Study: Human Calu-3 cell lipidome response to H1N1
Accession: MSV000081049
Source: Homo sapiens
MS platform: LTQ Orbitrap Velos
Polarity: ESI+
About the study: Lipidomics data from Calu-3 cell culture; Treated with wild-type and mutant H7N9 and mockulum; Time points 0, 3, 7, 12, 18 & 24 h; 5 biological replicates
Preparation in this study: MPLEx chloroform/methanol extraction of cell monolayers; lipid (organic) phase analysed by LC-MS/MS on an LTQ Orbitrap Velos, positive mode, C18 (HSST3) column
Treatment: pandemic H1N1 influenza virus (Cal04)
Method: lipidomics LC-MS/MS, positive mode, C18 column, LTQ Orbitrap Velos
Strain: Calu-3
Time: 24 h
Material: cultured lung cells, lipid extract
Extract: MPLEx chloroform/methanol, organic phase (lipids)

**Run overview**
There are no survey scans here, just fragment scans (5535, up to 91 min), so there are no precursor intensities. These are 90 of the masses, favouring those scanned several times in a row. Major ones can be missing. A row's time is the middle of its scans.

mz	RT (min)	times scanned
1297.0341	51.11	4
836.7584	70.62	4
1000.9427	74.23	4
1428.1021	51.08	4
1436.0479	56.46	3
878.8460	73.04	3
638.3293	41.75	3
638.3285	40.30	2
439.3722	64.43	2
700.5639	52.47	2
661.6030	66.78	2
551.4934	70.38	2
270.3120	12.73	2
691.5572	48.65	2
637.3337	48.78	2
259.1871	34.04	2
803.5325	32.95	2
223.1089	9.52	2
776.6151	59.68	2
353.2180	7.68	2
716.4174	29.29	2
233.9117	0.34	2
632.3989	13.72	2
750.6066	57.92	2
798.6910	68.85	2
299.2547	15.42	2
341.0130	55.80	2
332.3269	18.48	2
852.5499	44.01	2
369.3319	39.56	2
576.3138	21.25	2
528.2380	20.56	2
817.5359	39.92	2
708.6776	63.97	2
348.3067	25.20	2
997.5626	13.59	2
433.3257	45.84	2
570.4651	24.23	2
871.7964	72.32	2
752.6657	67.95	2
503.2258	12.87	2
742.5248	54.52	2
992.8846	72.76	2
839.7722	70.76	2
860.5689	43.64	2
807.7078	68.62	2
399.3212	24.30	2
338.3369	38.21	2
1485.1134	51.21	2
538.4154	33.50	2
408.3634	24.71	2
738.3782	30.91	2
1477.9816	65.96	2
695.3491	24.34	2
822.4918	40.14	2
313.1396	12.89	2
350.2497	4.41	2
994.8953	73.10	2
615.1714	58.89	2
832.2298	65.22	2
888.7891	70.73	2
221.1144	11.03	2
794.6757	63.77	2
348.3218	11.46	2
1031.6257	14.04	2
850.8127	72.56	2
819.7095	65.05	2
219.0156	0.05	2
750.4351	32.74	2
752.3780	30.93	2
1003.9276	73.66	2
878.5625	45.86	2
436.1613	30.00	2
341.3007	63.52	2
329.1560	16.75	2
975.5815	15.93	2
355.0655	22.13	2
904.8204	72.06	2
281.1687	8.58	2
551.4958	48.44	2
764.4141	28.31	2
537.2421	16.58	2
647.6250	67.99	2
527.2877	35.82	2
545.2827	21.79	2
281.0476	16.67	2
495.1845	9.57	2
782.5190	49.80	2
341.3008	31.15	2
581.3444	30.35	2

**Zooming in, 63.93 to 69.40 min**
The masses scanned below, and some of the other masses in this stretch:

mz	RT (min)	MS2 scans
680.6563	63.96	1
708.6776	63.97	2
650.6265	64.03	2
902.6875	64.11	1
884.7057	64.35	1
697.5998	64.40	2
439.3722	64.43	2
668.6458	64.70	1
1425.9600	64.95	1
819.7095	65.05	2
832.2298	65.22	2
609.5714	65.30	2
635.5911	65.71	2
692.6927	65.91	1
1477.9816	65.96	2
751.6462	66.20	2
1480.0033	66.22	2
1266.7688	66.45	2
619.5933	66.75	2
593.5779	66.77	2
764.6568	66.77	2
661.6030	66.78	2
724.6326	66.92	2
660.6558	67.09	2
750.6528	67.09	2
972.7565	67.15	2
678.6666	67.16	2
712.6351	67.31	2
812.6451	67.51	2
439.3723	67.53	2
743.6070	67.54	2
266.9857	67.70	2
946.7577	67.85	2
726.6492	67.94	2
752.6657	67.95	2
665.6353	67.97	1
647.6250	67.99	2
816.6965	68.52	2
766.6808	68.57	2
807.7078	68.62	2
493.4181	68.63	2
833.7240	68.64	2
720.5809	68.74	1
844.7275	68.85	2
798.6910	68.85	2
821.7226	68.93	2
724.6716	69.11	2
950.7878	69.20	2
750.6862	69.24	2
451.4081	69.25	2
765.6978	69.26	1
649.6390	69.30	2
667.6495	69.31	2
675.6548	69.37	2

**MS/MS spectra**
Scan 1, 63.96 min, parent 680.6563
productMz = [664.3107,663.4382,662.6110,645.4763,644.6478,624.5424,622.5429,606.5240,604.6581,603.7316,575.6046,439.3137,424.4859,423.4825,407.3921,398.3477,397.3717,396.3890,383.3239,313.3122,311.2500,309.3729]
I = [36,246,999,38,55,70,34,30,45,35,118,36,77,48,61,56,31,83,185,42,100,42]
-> Ion formula probably C43H86NO4+. Some main peaks are unassigned, so the spectrum may be mixed.

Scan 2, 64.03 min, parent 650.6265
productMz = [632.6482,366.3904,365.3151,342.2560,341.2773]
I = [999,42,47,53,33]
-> Likely inorganic or metal-containing ion. A better scan would help confirm this. Estimated probability 0.67.

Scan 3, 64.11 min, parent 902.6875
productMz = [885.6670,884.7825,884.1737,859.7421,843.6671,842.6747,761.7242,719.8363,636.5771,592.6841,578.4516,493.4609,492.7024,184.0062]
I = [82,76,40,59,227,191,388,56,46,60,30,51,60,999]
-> A weak lead: PS 44:1, C50H96NO10P, [M+H]+. A better scan would help confirm this. Estimated probability 0.66.

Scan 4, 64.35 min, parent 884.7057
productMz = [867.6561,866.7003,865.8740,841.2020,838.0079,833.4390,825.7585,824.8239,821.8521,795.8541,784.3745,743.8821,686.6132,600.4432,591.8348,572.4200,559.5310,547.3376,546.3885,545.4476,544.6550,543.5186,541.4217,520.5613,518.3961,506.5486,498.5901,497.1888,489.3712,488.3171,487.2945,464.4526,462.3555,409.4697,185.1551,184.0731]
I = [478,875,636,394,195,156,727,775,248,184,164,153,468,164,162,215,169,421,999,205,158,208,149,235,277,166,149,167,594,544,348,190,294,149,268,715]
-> Precursor ion composition C51H99NO8P+; no structure assigned.

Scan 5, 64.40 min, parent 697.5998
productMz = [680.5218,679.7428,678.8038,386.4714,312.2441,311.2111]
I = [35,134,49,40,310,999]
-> Tentative formulas, best first: C41H82N2O4P+, score 0.11.

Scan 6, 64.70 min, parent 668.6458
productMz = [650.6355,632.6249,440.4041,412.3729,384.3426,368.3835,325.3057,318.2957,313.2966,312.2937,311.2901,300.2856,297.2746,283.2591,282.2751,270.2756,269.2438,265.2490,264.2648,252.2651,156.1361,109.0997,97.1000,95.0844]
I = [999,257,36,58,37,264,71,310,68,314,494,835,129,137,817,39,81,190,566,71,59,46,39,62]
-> Losses from the precursor: H2O to 650.6355, 2 H2O to 632.6249.

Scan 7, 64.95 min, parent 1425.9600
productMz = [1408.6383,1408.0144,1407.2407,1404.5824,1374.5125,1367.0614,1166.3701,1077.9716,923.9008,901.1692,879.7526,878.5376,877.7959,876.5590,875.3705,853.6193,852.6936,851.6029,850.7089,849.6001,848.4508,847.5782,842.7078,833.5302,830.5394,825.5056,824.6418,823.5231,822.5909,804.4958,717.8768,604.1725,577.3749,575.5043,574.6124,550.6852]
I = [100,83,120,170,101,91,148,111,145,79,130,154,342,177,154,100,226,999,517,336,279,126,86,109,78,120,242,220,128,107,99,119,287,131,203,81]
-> Ion formula probably C77H142NaO17P2+. The selected precursor is its M+2 isotope peak.

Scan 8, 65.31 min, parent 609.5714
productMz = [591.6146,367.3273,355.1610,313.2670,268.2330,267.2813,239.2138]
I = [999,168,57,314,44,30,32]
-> Ion formula probably C39H75O4+. The selected precursor is its M+2 isotope peak.

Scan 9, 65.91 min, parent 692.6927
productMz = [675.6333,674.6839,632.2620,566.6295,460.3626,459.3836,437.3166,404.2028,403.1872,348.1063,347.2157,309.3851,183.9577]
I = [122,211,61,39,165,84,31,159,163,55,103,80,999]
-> Losses from the precursor: H2O to 674.6839. Ion formula probably C45H90NO3+. Some main peaks are unassigned, so the spectrum may be mixed.

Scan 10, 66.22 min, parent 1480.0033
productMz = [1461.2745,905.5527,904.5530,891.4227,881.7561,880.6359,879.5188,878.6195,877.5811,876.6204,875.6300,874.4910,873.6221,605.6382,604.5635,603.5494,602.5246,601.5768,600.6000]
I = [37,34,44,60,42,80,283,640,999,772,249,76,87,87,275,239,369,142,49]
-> Ion formula probably C81H148NaO17P2+. The selected precursor is its M+2 isotope peak.

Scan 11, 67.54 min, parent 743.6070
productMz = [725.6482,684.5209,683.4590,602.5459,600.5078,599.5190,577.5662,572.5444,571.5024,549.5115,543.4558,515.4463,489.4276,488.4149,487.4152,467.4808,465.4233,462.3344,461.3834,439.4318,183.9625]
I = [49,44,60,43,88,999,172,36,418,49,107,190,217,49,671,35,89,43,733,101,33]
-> Tentative formulas, best first: C42H84N2O6P+, score 0.33.

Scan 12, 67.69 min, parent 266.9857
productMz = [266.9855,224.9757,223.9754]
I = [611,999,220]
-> Likely inorganic or metal-containing ion. Estimated probability 0.80.

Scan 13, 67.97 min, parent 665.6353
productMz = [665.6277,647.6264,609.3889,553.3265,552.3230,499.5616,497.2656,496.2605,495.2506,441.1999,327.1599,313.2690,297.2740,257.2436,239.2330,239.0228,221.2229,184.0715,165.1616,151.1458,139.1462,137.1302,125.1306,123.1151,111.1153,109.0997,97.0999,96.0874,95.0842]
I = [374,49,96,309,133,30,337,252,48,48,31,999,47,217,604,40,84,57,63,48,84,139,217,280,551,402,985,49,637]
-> Likely inorganic or metal-containing ion. A better scan would help confirm this. Estimated probability 0.73.

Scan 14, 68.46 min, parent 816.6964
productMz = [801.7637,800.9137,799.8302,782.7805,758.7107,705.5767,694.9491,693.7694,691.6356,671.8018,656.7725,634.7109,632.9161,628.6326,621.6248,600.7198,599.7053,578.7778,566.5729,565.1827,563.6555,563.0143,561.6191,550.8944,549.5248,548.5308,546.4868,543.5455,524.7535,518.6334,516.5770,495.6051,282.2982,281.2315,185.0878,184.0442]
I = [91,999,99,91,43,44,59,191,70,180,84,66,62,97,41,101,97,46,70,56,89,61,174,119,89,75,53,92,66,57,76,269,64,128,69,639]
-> Ion formula probably C46H95N3O6P+. A better scan would help confirm this. Some main peaks are unassigned, so the spectrum may be mixed.

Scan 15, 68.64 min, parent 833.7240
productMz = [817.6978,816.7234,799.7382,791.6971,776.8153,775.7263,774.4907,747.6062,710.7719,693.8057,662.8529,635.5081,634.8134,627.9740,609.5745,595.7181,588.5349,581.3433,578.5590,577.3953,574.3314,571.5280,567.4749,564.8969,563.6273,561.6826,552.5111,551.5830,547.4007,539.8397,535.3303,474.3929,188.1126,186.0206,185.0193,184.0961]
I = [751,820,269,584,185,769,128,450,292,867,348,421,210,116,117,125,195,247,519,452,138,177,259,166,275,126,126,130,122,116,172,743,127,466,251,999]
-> Ion formula probably C46H98N4O6P+. This ion alone may not settle the call.

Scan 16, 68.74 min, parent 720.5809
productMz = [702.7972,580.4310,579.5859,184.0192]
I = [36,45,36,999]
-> Tentative formulas, best first: C40H84NO5P2+, score 0.08.

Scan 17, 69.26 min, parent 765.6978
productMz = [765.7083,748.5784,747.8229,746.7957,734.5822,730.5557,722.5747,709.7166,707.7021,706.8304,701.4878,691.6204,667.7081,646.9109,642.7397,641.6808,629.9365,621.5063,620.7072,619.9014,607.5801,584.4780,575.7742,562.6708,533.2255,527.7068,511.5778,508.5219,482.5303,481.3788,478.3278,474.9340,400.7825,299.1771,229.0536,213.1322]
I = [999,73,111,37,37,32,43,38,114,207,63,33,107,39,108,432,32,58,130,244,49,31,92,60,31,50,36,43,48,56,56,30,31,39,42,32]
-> Ion formula probably C48H93O6+. This ion alone may not settle the call.

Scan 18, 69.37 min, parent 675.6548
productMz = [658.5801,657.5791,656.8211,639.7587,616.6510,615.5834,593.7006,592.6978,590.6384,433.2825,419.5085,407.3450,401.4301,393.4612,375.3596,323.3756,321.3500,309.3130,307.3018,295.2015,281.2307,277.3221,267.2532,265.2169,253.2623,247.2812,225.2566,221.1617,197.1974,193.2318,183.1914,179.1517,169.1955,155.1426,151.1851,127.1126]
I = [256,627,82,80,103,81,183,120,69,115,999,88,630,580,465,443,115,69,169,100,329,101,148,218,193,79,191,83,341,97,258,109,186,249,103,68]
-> By mass alone: 169.1955 C12H25+, 127.1126 C8H15O+.

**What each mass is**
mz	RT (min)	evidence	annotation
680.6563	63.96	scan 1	tentatively C43H86NO4+ (the spectrum may be mixed)
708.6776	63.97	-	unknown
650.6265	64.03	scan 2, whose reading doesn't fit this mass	unknown
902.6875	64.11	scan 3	tentatively PS 44:1, C50H96NO10P [M+H]+
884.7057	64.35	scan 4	C51H99NO8P+
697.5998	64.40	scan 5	unknown
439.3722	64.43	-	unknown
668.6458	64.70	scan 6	unknown
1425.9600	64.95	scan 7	perhaps an isotope peak of C77H142NaO17P2+
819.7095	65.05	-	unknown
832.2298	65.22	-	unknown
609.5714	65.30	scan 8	perhaps an isotope peak of C39H75O4+
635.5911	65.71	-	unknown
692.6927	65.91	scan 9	tentatively C45H90NO3+ (the spectrum may be mixed)
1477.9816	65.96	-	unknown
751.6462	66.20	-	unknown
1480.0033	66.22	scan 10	perhaps an isotope peak of C81H148NaO17P2+
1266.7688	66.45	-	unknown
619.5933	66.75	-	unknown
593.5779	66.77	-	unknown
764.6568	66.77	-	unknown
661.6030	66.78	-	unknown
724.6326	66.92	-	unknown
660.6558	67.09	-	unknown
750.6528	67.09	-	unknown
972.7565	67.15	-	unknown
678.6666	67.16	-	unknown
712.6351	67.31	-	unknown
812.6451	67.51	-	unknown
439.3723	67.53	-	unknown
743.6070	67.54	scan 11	unknown
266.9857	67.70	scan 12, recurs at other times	probably an inorganic or metal-containing ion (perhaps background, or a peak's tail)
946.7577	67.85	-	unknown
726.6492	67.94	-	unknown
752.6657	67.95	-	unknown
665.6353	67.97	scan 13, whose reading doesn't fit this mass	unknown
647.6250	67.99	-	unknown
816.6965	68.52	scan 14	tentatively C46H95N3O6P+ (the spectrum may be mixed)
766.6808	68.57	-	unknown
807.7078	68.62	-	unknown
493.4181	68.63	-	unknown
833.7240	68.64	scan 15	tentatively C46H98N4O6P+
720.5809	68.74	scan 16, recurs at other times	unknown (perhaps background, or a peak's tail)
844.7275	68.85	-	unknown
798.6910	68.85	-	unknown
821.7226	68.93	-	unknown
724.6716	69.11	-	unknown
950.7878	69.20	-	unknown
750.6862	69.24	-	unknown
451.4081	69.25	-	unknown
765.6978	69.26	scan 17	tentatively C48H93O6+
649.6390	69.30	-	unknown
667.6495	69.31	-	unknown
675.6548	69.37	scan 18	unknown